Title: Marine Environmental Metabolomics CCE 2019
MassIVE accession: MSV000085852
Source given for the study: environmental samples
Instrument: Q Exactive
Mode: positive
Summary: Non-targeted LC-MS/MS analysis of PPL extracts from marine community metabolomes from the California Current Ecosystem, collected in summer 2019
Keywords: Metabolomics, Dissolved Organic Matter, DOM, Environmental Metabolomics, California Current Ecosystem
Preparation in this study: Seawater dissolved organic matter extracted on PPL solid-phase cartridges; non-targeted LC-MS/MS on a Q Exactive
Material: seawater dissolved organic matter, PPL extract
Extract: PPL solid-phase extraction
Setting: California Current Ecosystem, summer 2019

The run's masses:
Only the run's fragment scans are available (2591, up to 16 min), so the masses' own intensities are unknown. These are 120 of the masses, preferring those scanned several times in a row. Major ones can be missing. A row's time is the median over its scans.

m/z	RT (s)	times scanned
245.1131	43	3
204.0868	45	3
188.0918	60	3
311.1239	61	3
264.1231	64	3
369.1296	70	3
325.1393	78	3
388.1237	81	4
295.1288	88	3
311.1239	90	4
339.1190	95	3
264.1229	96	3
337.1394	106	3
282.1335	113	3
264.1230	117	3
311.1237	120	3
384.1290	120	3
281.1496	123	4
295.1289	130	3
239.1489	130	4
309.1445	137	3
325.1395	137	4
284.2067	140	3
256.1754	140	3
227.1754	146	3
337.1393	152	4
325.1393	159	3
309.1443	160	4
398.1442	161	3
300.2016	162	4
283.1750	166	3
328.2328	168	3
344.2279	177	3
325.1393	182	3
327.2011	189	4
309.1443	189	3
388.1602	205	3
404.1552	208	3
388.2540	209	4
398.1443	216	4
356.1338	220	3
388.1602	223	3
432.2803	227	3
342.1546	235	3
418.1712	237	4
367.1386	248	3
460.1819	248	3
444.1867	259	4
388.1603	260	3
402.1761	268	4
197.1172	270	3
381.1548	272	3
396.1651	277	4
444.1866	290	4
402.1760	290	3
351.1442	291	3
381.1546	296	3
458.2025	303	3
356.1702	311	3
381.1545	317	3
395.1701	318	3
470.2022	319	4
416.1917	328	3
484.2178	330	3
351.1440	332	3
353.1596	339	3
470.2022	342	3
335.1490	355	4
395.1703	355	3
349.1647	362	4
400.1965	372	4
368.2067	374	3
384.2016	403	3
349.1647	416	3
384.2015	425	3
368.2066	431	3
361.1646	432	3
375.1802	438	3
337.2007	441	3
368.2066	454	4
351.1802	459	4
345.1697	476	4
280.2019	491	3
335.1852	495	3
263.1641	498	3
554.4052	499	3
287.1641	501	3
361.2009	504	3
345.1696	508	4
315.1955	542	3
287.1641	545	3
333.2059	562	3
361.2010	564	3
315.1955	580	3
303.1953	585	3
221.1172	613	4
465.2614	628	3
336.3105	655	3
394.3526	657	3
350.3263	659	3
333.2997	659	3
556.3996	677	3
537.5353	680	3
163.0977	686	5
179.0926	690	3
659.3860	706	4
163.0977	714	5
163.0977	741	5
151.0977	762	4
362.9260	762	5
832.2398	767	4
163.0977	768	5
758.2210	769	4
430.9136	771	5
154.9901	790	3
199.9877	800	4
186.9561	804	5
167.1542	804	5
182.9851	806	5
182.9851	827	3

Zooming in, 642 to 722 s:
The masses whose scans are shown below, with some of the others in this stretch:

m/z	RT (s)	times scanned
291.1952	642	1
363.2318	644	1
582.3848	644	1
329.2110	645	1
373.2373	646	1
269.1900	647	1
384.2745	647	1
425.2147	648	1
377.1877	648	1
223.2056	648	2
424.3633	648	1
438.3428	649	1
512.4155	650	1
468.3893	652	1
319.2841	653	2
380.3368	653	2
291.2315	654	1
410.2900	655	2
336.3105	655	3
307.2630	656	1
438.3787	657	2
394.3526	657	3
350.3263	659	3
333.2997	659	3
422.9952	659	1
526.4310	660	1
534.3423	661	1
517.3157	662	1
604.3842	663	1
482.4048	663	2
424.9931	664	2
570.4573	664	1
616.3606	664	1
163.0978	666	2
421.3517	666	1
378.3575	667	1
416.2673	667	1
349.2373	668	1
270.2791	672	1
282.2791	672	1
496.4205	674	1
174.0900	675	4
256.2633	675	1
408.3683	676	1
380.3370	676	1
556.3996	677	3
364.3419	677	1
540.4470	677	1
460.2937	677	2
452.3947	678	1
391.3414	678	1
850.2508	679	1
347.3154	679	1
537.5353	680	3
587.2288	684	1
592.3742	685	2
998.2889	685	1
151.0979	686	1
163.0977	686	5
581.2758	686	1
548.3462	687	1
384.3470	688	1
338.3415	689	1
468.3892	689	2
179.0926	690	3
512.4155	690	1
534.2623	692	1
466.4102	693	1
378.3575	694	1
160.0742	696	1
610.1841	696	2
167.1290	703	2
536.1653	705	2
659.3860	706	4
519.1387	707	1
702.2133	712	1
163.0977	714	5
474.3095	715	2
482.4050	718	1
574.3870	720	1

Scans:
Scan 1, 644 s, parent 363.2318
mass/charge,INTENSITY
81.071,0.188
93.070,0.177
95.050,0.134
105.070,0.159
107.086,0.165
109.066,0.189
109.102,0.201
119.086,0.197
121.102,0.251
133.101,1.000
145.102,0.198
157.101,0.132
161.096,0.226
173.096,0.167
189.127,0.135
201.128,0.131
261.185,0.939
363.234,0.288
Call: Tentative composition C25H31O2+. Confidence 0.61.
Assigned peaks:
  81.071 = C6H9+
  93.070 = C7H9+
  95.050 = C6H7O+
  105.070 = C8H9+
  107.086 = C8H11+
  109.066 = C7H9O+
  109.102 = C8H13+
  119.086 = C9H11+
  121.102 = C9H13+
  133.101 = C10H13+
  157.101 = C12H13+
  161.096 = C11H13O+
  173.096 = C12H13O+
  189.127 = C13H17O+
  201.128 = C14H17O+
  261.185 = C17H25O2+
  363.234 = C25H31O2+ precursor

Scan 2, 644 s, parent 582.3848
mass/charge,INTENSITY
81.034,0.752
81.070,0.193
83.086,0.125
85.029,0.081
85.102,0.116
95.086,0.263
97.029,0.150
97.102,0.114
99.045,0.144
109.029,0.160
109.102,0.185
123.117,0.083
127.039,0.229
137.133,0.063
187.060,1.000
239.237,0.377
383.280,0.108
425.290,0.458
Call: [M+NH4]+ of C28H52O11; a weak lead is CCCCCCCCCCCCCCCC(=O)OC1C(O)C(COC(C)=O)OC(OCC(O)C(O)CO)C1O or something close to it. Confidence 0.51.
Assigned peaks:
  81.034 = C5H5O+
  81.070 = C6H9+
  83.086 = C6H11+
  85.029 = C4H5O2+
  85.102 = C6H13+
  95.086 = C7H11+
  97.029 = C5H5O2+
  97.102 = C7H13+
  99.045 = C5H7O2+
  109.029 = C6H5O2+
  109.102 = C8H13+
  123.117 = C9H15+
  127.039 = C6H7O3+
  137.133 = C10H17+
  187.060 = C8H11O5+
  239.237 = C16H31O+

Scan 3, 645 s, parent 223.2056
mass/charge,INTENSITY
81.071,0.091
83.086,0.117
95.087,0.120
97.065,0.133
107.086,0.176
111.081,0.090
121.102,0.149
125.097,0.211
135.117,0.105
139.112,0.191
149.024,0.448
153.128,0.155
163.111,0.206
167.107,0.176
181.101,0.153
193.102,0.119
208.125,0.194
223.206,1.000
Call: Likely formula C15H26O ([M+H]+, ion C15H27O+). Confidence 0.84.
Assigned peaks:
  81.071 = C6H9+
  83.086 = C6H11+
  95.087 = C7H11+
  97.065 = C6H9O+
  107.086 = C8H11+
  111.081 = C7H11O+
  121.102 = C9H13+
  125.097 = C8H13O+ loss of C7H14
  135.117 = C10H15+ loss of C5H12O
  139.112 = C9H15O+ loss of C6H12
  153.128 = C10H17O+ loss of C5H10
  223.206 = C15H27O+ precursor

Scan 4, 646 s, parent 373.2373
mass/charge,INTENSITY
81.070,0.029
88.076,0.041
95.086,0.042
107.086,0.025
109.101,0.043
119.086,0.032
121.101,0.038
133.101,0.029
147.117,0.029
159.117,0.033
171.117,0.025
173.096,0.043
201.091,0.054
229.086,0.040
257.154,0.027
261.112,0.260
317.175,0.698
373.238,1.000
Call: Tentative composition C23H33O4+. Confidence 0.58.
Assigned peaks:
  81.070 = C6H9+
  95.086 = C7H11+
  109.101 = C8H13+
  119.086 = C9H11+
  121.101 = C9H13+
  133.101 = C10H13+
  147.117 = C11H15+
  159.117 = C12H15+
  173.096 = C12H13O+
  201.091 = C13H13O2+
  229.086 = C14H13O3+
  317.175 = C19H25O4+ loss of C4H8
  373.238 = C23H33O4+ precursor

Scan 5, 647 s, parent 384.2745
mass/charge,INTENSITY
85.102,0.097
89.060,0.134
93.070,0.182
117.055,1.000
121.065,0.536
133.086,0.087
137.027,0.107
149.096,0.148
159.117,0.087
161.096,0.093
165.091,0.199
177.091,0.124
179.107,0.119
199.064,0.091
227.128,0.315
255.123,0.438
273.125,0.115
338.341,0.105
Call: Likely formula C21H34O5 ([M+NH4]+, ion C21H38NO5+). Confidence 0.94.
Assigned peaks:
  85.102 = C6H13+
  93.070 = C7H9+
  117.055 = C5H9O3+
  121.065 = C8H9O+
  149.096 = C10H13O+
  159.117 = C12H15+
  161.096 = C11H13O+
  165.091 = C10H13O2+
  177.091 = C11H13O2+
  179.107 = C11H15O2+
  227.128 = C12H19O4+
  255.123 = C13H19O5+

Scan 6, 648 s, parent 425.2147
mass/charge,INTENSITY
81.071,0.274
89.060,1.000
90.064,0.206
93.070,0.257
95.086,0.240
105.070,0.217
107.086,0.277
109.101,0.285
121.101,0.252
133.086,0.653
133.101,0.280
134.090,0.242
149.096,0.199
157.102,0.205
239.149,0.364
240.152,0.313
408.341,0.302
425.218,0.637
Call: Likely formula C20H34O8 ([M+Na]+, ion C20H34NaO8+). This scan alone may not settle the call. Confidence 0.81.
Assigned peaks:
  81.071 = C6H9+
  89.060 = C4H9O2+
  93.070 = C7H9+
  95.086 = C7H11+
  105.070 = C8H9+
  107.086 = C8H11+
  109.101 = C8H13+
  121.101 = C9H13+
  133.086 = C6H13O3+
  133.101 = C10H13+
  149.096 = C10H13O+
  157.102 = C12H13+
  239.149 = C10H23O6+
  240.152 = C17H20O+•
  425.218 = C20H34NaO8+ precursor

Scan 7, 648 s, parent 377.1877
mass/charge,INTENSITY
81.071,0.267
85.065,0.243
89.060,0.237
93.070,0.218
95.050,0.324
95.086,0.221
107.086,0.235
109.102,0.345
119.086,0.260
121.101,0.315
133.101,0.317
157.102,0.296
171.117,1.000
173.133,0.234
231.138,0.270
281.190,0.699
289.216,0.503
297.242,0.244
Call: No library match. Formula: undetermined. Fragments with one fitting formula: 173.133 C13H17+, 171.117 C13H15+, 157.102 C12H13+, 133.101 C10H13+, 121.101 C9H13+, 119.086 C9H11+, 109.102 C8H13+, 107.086 C8H11+, 95.086 C7H11+, 95.050 C6H7O+, 93.070 C7H9+, 89.060 C4H9O2+, 85.065 C5H9O+, 81.071 C6H9+.

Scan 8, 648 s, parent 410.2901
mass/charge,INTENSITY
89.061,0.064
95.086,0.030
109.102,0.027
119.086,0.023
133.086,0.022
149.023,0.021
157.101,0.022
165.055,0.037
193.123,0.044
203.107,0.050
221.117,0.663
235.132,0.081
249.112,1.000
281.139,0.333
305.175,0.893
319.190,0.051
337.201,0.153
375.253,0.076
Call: Likely formula C23H36O5 ([M+NH4]+, ion C23H40NO5+). Much of the strong signal is not assigned to this ion.

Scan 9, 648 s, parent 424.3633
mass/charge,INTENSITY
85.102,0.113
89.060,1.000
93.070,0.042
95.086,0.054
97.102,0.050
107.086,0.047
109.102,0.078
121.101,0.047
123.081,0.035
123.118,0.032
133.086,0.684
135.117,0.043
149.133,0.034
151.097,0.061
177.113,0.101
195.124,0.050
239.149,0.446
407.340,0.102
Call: Likely Laureth-5, CCCCCCCCCCCCOCCOCCOCCOCCOCCO or a close isomer (C22H46O6, [M+NH4]+). Confidence 0.79. Likely class: Organooxygen compounds.
Assigned peaks:
  85.102 = C6H13+
  93.070 = C7H9+
  95.086 = C7H11+
  97.102 = C7H13+
  107.086 = C8H11+
  109.102 = C8H13+
  121.101 = C9H13+
  135.117 = C10H15+
  151.097 = C6H15O4+
  195.124 = C8H19O5+
  239.149 = C10H23O6+

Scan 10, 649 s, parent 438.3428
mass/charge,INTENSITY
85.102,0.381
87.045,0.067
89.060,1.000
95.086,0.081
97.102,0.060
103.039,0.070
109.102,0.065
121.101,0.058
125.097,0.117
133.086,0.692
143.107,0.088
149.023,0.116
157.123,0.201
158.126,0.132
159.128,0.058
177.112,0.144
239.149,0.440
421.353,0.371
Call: Likely formula C22H44O7 ([M+NH4]+, ion C22H48NO7+). Confidence 0.88.
Assigned peaks:
  85.102 = C6H13+
  87.045 = C4H7O2+
  89.060 = C4H9O2+
  95.086 = C7H11+
  97.102 = C7H13+
  103.039 = C4H7O3+
  109.102 = C8H13+
  121.101 = C9H13+
  125.097 = C8H13O+
  133.086 = C6H13O3+
  143.107 = C8H15O2+
  157.123 = C9H17O2+
  177.112 = C8H17O4+
  239.149 = C10H23O6+

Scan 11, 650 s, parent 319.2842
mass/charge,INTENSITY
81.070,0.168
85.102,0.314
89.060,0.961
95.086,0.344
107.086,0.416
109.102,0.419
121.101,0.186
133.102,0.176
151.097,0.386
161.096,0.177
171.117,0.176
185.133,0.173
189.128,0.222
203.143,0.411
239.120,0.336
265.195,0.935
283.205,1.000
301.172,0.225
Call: Tentative composition C18H39O4+.

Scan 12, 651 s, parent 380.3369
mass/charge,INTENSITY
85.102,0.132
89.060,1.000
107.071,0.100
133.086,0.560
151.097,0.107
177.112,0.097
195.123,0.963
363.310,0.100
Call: [M+NH4]+ of C20H42O5; a weak lead is 3,6,9,12-Tetraoxatetracosan-1-ol, CCCCCCCCCCCCOCCOCCOCCOCCO or something close to it. Confidence 0.69. Likely class: Organooxygen compounds.
Assigned peaks:
  85.102 = C6H13+
  107.071 = C4H11O3+
  151.097 = C6H15O4+
  195.123 = C8H19O5+

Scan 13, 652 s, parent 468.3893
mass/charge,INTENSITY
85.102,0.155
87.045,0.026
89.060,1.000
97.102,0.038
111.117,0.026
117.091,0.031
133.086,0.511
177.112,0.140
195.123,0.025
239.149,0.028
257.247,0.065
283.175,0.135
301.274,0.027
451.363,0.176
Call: Likely formula C24H50O7 ([M+NH4]+, ion C24H54NO7+). Confidence 0.82.
Candidates for C24H50O7 [M+NH4]+, with the chance of each:
  Hexaethylene glycol monododecyl ether, CCCCCCCCCCCCOCCOCCOCCOCCOCCOCCO, p=0.38
  CCCCCCCCCCC(C)OCCOCCOCCOCCOCCOCCO (in silico), p=0.05
  other, p=0.57
Assigned peaks:
  85.102 = C6H13+

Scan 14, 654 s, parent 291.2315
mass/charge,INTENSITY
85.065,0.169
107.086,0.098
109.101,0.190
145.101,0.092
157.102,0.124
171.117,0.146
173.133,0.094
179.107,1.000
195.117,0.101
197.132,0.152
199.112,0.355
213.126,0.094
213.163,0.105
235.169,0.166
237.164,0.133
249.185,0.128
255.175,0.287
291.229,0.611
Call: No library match. Formula: undetermined. Neutral losses: C3H6 to 249.185, C4H8 to 235.169. Fragments with one fitting formula: 173.133 C13H17+, 109.101 C8H13+, 107.086 C8H11+, 85.065 C5H9O+.

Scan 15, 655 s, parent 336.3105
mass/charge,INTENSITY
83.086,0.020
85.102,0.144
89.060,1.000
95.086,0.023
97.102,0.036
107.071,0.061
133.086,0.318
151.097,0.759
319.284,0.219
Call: Likely Triethylene Glycol Monododecyl Ether, CCCCCCCCCCCCOCCOCCOCCO or a close isomer (C18H38O4, [M+NH4]+). Confidence 0.72.
Assigned peaks:
  85.102 = C6H13+
  107.071 = C4H11O3+
  151.097 = C6H15O4+

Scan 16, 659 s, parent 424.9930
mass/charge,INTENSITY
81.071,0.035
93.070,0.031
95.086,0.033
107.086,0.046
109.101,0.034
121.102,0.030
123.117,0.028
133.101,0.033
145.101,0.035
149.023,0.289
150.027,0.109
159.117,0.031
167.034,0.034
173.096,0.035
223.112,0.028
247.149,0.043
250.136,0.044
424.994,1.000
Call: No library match. Formula: undetermined. Fragments with one fitting formula: 149.023 C8H5O3+, 123.117 C9H15+, 121.102 C9H13+, 107.086 C8H11+, 95.086 C7H11+, 93.070 C7H9+, 81.071 C6H9+.

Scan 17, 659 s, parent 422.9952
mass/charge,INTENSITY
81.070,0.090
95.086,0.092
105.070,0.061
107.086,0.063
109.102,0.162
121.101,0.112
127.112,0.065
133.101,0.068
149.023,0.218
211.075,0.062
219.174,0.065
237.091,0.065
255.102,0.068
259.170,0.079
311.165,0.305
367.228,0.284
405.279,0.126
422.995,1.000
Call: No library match. Formula: undetermined. Fragments with one fitting formula: 149.023 C8H5O3+, 133.101 C10H13+, 127.112 C8H15O+, 121.101 C9H13+, 109.102 C8H13+, 107.086 C8H11+, 105.070 C8H9+, 95.086 C7H11+, 81.070 C6H9+.

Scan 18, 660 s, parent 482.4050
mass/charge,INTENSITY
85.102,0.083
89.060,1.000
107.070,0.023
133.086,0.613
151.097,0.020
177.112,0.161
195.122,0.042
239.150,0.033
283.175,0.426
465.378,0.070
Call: Likely formula C25H52O7 ([M+NH4]+, ion C25H56NO7+). Confidence 0.88. Likely class: Organooxygen compounds.
Candidates for C25H52O7 [M+NH4]+, with the chance of each:
  CCCCCCCCCCCCCOCCOCCOCCOCCOCCOCCO, p=0.27
  CCCCCCCCCCCC(C)OCCOCCOCCOCCOCCOCCO (in silico), p=0.08
  other, p=0.65
Assigned peaks:
  85.102 = C6H13+
  195.122 = C8H19O5+
  283.175 = C12H27O7+

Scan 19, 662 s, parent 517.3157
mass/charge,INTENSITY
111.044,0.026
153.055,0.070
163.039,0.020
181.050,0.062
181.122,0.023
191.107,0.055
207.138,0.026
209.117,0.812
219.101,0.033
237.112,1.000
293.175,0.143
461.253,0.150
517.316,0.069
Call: Likely formula C30H44O7 ([M+H]+, ion C30H45O7+). Confidence 0.72.
Assigned peaks:
  153.055 = C8H9O3+
  181.050 = C9H9O4+
  191.107 = C12H15O2+
  209.117 = C12H17O3+
  237.112 = C13H17O4+
  517.316 = C30H45O7+ precursor

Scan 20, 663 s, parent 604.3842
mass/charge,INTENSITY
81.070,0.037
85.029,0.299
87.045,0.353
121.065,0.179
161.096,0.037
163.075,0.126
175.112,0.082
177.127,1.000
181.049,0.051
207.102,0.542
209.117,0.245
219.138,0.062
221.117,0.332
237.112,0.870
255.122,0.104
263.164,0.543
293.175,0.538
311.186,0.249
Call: Tentatively Cc1cc(CCC(=O)OCCOCCOCCOC(=O)CCc2cc(C)c(O)c(C(C)(C)C)c2)cc(C(C)(C)C)c1O (C34H50O8, [M+NH4]+). Confidence 0.65. Likely class: Benzene and substituted derivatives.
Candidates for C34H50O8 [M+NH4]+, with the chance of each:
  Cc1cc(CCC(=O)OCCOCCOCCOC(=O)CCc2cc(C)c(O)c(C(C)(C)C)c2)cc(C(C)(C)C)c1O, p=0.65
  Cc1cc(CCC(=O)OCCCOCOCCOC(=O)CCc2cc(C)c(O)c(C(C)(C)C)c2)cc(C(C)(C)C)c1O, p=0.03
  other, p=0.32
Assigned peaks:
  85.029 = C4H5O2+
  87.045 = C4H7O2+
  121.065 = C8H9O+
  163.075 = C10H11O2+
  175.112 = C12H15O+
  177.127 = C12H17O+
  181.049 = C9H9O4+
  207.102 = C12H15O3+
  209.117 = C12H17O3+
  219.138 = C14H19O2+
  221.117 = C13H17O3+
  237.112 = C13H17O4+
  263.164 = C16H23O3+
  311.186 = C17H27O5+

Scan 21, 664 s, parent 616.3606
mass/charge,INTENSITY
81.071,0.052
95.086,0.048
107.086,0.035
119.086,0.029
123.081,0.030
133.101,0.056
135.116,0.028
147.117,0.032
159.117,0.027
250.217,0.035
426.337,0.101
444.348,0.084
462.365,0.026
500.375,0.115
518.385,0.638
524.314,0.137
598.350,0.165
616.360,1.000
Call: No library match. Formula: undetermined. Neutral losses: H3PO4 to 518.385. Fragments with one fitting formula: 147.117 C11H15+, 133.101 C10H13+, 107.086 C8H11+, 95.086 C7H11+, 81.071 C6H9+.

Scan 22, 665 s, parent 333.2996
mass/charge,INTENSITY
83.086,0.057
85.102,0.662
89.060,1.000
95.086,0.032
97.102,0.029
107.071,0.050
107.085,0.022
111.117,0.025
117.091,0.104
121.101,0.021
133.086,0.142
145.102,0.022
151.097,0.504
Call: [M+H]+ of C19H40O4; a weak lead is 2-[2-(2-tridecoxyethoxy)ethoxy]ethanol, CCCCCCCCCCCCCOCCOCCOCCO or something close to it. Confidence 0.51. Likely class: Organooxygen compounds.
Assigned peaks:
  83.086 = C6H11+
  85.102 = C6H13+
  107.071 = C4H11O3+
  117.091 = C6H13O2+
  151.097 = C6H15O4+

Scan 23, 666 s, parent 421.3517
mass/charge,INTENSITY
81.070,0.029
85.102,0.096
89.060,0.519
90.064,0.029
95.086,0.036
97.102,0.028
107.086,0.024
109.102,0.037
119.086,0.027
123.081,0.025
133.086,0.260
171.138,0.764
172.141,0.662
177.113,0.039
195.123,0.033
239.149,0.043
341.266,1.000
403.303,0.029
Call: Tentative composition C23H49O6+.

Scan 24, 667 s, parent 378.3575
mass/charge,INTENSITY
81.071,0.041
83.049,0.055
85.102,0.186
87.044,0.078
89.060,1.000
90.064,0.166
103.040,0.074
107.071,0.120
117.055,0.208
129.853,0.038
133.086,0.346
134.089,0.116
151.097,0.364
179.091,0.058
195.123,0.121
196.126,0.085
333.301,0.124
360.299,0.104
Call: Likely formula C21H44O4 ([M+NH4]+, ion C21H48NO4+). Confidence 0.85. Likely class: Organooxygen compounds.
Candidates for C21H44O4 [M+NH4]+, with the chance of each:
  2-[2-(2-pentadecoxyethoxy)ethoxy]ethanol, CCCCCCCCCCCCCCCOCCOCCOCCO, p=0.46
  other, p=0.54
Assigned peaks:
  81.071 = C6H9+
  83.049 = C5H7O+
  85.102 = C6H13+
  87.044 = C4H7O2+
  103.040 = C4H7O3+
  107.071 = C4H11O3+
  117.055 = C5H9O3+
  151.097 = C6H15O4+
  333.301 = C19H41O4+ loss of C2H7N

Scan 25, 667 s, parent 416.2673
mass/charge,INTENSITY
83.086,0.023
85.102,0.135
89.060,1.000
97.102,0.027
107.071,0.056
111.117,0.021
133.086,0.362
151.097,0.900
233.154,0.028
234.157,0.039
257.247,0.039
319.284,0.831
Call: Likely 2-[2-(2-dodecoxyethoxy)ethoxy]ethyl hydrogen sulfate, CCCCCCCCCCCCOCCOCCOCCOS(=O)(=O)O or a close isomer (C18H38O7S, [M+NH4]+). Confidence 0.70. Likely class: Organic sulfuric acids and derivatives.
Assigned peaks:
  85.102 = C6H13+
  89.060 = C4H9O2+
  107.071 = C4H11O3+
  133.086 = C6H13O3+
  151.097 = C6H15O4+
  319.284 = C18H39O4+ loss of H3NO3S

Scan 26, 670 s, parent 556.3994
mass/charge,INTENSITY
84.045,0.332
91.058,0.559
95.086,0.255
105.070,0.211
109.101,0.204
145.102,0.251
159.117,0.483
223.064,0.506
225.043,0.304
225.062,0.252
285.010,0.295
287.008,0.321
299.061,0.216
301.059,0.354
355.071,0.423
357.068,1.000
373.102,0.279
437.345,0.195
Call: Ion formula C34H54NO5+; adduct and structure open. This scan alone may not settle the call.

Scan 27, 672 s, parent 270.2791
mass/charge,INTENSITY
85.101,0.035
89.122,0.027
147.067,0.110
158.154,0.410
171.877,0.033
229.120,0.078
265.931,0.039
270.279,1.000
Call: Tentative composition C17H36NO+. This scan alone may not settle the call. Confidence 0.89.
Candidates for C17H35NO [M+H]+, with the chance of each:
  Capsi-amide, CC(=O)NCCCCCCCCCCCCC(C)C, p=0.21
  other, p=0.79
Assigned peaks:
  85.101 = C6H13+
  158.154 = C9H20NO+
  270.279 = C17H36NO+ precursor

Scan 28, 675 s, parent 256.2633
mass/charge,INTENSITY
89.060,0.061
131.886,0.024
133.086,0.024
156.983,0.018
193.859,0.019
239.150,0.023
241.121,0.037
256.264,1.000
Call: Ion formula C16H34NO+; adduct and structure open. This scan alone may not settle the call.

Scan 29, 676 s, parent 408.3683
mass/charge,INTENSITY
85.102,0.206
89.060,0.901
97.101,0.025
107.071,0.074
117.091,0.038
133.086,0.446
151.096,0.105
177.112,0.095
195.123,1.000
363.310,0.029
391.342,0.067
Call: [M+NH4]+ of C22H46O5; a weak lead is 2-[2-[2-(2-tetradecoxyethoxy)ethoxy]ethoxy]ethanol, CCCCCCCCCCCCCCOCCOCCOCCOCCO or something close to it. Confidence 0.63.
Assigned peaks:
  85.102 = C6H13+
  107.071 = C4H11O3+
  151.096 = C6H15O4+
  195.123 = C8H19O5+
  391.342 = C22H47O5+ loss of NH3

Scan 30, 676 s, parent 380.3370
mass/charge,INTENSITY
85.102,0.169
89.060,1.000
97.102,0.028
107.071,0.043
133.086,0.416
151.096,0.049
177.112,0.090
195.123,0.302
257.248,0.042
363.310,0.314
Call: Likely 3,6,9,12-Tetraoxatetracosan-1-ol, CCCCCCCCCCCCOCCOCCOCCOCCO or a close isomer (C20H42O5, [M+NH4]+). Confidence 0.83. Likely class: Organooxygen compounds.
Assigned peaks:
  85.102 = C6H13+
  107.071 = C4H11O3+
  151.096 = C6H15O4+
  195.123 = C8H19O5+

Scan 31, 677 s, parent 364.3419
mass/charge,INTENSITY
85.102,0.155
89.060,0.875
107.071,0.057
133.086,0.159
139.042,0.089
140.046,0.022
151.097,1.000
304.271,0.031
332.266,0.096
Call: [M+NH4]+ of C20H42O4; a weak lead is 2-[2-(2-tetradecoxyethoxy)ethoxy]ethanol, CCCCCCCCCCCCCCOCCOCCOCCO or something close to it. Confidence 0.60. Likely class: Organooxygen compounds.
Assigned peaks:
  85.102 = C6H13+
  107.071 = C4H11O3+
  151.097 = C6H15O4+

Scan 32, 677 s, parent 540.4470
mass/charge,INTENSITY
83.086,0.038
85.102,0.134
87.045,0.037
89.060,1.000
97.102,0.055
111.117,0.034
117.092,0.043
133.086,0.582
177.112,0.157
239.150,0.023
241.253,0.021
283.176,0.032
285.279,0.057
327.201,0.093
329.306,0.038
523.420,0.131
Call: [M+NH4]+ of C28H58O8; a weak lead is CCCCCCCCCCCCCCOCCOCCOCCOCCOCCOCCOCCO or something close to it. Confidence 0.53. Likely class: Organooxygen compounds.
Assigned peaks:
  85.102 = C6H13+
  97.102 = C7H13+
  117.092 = C6H13O2+
  285.279 = C18H37O2+
  327.201 = C14H31O8+

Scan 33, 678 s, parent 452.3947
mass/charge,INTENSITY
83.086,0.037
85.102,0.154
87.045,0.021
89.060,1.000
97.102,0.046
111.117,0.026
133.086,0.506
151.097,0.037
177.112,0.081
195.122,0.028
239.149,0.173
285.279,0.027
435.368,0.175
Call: Likely CCCCCCCCCCCCCCOCCOCCOCCOCCOCCO or a close isomer (C24H50O6, [M+NH4]+). Confidence 0.73. Likely class: Organooxygen compounds.
Assigned peaks:
  85.102 = C6H13+
  97.102 = C7H13+
  239.149 = C10H23O6+
  435.368 = C24H51O6+ loss of NH3

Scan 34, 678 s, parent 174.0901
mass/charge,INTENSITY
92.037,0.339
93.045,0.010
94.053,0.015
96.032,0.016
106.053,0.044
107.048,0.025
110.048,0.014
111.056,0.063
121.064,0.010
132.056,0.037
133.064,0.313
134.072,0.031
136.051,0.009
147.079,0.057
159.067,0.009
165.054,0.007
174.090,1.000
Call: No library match. Formula: undetermined. Neutral losses: HCN to 147.079. Fragments with one fitting formula: 134.072 C7H8N3+, 132.056 C7H6N3+.

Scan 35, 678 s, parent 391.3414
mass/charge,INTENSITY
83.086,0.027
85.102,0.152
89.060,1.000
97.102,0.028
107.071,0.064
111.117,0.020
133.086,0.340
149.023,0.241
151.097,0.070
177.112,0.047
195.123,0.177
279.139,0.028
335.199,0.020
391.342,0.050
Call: Elutes with scan 29, and the two masses fit one molecule, C22H46O5, as [M+NH4]+ there and [M+H]+ here. Likely 2-[2-[2-(2-tetradecoxyethoxy)ethoxy]ethoxy]ethanol, CCCCCCCCCCCCCCOCCOCCOCCOCCO or a close isomer (C22H46O5, [M+H]+). Confidence 0.70. Likely class: Organooxygen compounds.
Assigned peaks:
  85.102 = C6H13+
  107.071 = C4H11O3+
  151.097 = C6H15O4+
  195.123 = C8H19O5+
  391.342 = C22H47O5+ precursor

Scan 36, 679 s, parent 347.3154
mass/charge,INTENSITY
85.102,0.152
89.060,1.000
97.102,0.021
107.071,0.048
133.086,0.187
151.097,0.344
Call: Comes out with scan 31, and the two masses fit one molecule, C20H42O4, as [M+NH4]+ there and [M+H]+ here. Likely 2-[2-(2-tetradecoxyethoxy)ethoxy]ethanol, CCCCCCCCCCCCCCOCCOCCOCCO or a close isomer (C20H42O4, [M+H]+). Confidence 0.72. Likely class: Organooxygen compounds.
Assigned peaks:
  85.102 = C6H13+
  107.071 = C4H11O3+
  151.097 = C6H15O4+

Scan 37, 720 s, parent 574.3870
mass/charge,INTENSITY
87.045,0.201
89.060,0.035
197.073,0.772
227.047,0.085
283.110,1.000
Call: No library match. Tentative formulas, best first: C30H57NO7P+ 0.88. If right, neutral C30H56NO7P, [M+H]+. If C30H57NO7P+: assigned product ions: 283.110 C14H20O4P+, 227.047 C10H12O4P+, 87.045 C4H7O2+.

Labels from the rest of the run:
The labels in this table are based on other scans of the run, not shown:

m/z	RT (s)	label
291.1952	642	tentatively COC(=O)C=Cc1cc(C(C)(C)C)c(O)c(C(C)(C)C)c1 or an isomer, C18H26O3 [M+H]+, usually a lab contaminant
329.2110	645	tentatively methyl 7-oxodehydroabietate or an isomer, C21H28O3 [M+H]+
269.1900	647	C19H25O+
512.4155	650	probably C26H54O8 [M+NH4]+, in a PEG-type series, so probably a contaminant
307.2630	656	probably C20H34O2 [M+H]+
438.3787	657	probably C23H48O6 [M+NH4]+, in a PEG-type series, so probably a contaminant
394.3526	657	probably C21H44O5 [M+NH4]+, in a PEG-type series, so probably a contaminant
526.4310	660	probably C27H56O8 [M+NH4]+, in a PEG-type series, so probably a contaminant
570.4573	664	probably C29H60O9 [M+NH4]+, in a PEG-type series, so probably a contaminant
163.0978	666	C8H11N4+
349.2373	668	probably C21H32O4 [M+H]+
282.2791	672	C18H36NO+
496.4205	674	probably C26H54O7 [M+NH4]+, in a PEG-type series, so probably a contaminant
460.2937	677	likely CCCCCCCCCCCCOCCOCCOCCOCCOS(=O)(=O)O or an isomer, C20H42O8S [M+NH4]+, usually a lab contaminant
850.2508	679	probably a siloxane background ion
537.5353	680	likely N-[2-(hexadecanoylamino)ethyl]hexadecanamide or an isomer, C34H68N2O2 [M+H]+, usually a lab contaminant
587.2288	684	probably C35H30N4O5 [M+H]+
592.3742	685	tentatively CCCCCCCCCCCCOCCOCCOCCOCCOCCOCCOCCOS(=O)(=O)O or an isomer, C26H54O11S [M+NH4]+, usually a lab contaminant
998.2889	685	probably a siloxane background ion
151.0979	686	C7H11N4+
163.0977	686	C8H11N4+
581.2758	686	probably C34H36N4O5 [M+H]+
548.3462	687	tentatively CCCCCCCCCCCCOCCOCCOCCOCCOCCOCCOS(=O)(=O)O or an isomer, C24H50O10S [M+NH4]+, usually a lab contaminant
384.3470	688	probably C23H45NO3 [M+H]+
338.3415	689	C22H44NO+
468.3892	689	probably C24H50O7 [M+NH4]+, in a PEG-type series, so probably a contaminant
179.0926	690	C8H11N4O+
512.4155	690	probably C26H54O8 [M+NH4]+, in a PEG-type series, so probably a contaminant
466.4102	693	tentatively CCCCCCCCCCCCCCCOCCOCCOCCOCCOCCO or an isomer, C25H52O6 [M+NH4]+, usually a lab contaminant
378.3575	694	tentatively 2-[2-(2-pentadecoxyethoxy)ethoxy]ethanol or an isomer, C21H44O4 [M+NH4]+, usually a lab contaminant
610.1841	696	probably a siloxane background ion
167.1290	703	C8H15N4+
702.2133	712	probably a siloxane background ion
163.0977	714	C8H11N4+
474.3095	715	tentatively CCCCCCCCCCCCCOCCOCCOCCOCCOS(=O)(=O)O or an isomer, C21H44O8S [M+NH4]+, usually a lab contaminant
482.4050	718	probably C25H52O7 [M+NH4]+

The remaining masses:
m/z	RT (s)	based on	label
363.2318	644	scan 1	tentatively C25H31O2+
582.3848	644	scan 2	tentatively CCCCCCCCCCCCCCCC(=O)OC1C(O)C(COC(C)=O)OC(OCC(O)C(O)CO)C1O or an isomer, C28H52O11 [M+NH4]+
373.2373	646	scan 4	tentatively C23H33O4+
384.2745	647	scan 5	probably C21H34O5 [M+NH4]+
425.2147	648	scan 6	probably C20H34O8 [M+Na]+
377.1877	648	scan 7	no label
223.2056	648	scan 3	probably C15H26O [M+H]+
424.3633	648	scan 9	likely Laureth-5 or an isomer, C22H46O6 [M+NH4]+, usually a lab contaminant
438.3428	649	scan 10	probably C22H44O7 [M+NH4]+
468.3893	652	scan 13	probably C24H50O7 [M+NH4]+, in a PEG-type series, so probably a contaminant
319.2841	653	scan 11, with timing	probably [M+H]+ of the molecule that gives 336.3105 (likely Triethylene Glycol Monododecyl Ether or an isomer), usually a lab contaminant
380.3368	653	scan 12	tentatively 3,6,9,12-Tetraoxatetracosan-1-ol or an isomer, C20H42O5 [M+NH4]+, usually a lab contaminant
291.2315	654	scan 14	no label
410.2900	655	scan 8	probably C23H36O5 [M+NH4]+ (the spectrum may be mixed)
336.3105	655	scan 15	likely Triethylene Glycol Monododecyl Ether or an isomer, C18H38O4 [M+NH4]+, usually a lab contaminant
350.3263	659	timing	probably [M+NH4]+ of the molecule that gives 333.2997 (tentatively 2-[2-(2-tridecoxyethoxy)ethoxy]ethanol or an isomer), usually a lab contaminant
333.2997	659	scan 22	tentatively 2-[2-(2-tridecoxyethoxy)ethoxy]ethanol or an isomer, C19H40O4 [M+H]+, usually a lab contaminant
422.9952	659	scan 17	no label
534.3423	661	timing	probably [M+NH4]+ of the molecule that gives 517.3157 (C30H44O7)
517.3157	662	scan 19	probably C30H44O7 [M+H]+
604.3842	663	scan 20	tentatively Cc1cc(CCC(=O)OCCOCCOCCOC(=O)CCc2cc(C)c(O)c(C(C)(C)C)c2)cc(C(C)(C)C)c1O, C34H50O8 [M+NH4]+, usually a lab contaminant
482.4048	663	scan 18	probably C25H52O7 [M+NH4]+, in a PEG-type series, so probably a contaminant
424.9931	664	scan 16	no label
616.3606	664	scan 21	no label
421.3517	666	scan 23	tentatively C23H49O6+
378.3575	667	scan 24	probably C21H44O4 [M+NH4]+
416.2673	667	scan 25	likely 2-[2-(2-dodecoxyethoxy)ethoxy]ethyl hydrogen sulfate or an isomer, C18H38O7S [M+NH4]+, usually a lab contaminant
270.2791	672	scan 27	tentatively C17H36NO+
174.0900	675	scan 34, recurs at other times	no label (perhaps background, or a peak's tail)
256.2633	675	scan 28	probably C16H34NO+
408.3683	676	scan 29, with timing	probably [M+NH4]+ of the molecule that gives 391.3414 (C22H46O5), usually a lab contaminant
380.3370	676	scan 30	likely 3,6,9,12-Tetraoxatetracosan-1-ol or an isomer, C20H42O5 [M+NH4]+, usually a lab contaminant
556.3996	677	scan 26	probably C34H54NO5+
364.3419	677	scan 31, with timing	probably [M+NH4]+ of the molecule that gives 347.3154 (likely 2-[2-(2-tetradecoxyethoxy)ethoxy]ethanol or an isomer), usually a lab contaminant
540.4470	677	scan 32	tentatively CCCCCCCCCCCCCCOCCOCCOCCOCCOCCOCCOCCO or an isomer, C28H58O8 [M+NH4]+, usually a lab contaminant
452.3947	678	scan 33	likely CCCCCCCCCCCCCCOCCOCCOCCOCCOCCO or an isomer, C24H50O6 [M+NH4]+, usually a lab contaminant
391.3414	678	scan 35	likely 2-[2-[2-(2-tetradecoxyethoxy)ethoxy]ethoxy]ethanol or an isomer, C22H46O5 [M+H]+, usually a lab contaminant
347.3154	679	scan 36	likely 2-[2-(2-tetradecoxyethoxy)ethoxy]ethanol or an isomer, C20H42O4 [M+H]+, usually a lab contaminant
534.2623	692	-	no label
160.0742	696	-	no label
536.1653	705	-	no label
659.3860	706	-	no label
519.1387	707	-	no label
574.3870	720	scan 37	no label

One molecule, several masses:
- At 655 s, 2 masses probably come from one molecule, likely Triethylene Glycol Monododecyl Ether or an isomer (C18H38O4), usually a lab contaminant: 336.3105 [M+NH4]+ and 319.2841 [M+H]+.
- At 659 s, 2 masses probably come from one molecule, tentatively 2-[2-(2-tridecoxyethoxy)ethoxy]ethanol or an isomer (C19H40O4), usually a lab contaminant: 333.2997 [M+H]+ and 350.3263 [M+NH4]+.
- At 662 s, 2 masses probably come from one molecule, C30H44O7: 517.3157 [M+H]+ and 534.3423 [M+NH4]+.
- At 678 s, 2 masses probably come from one molecule, likely 2-[2-[2-(2-tetradecoxyethoxy)ethoxy]ethoxy]ethanol or an isomer (C22H46O5), usually a lab contaminant: 391.3414 [M+H]+ and 408.3683 [M+NH4]+.
- At 679 s, 2 masses probably come from one molecule, likely 2-[2-(2-tetradecoxyethoxy)ethoxy]ethanol or an isomer (C20H42O4), usually a lab contaminant: 347.3154 [M+H]+ and 364.3419 [M+NH4]+.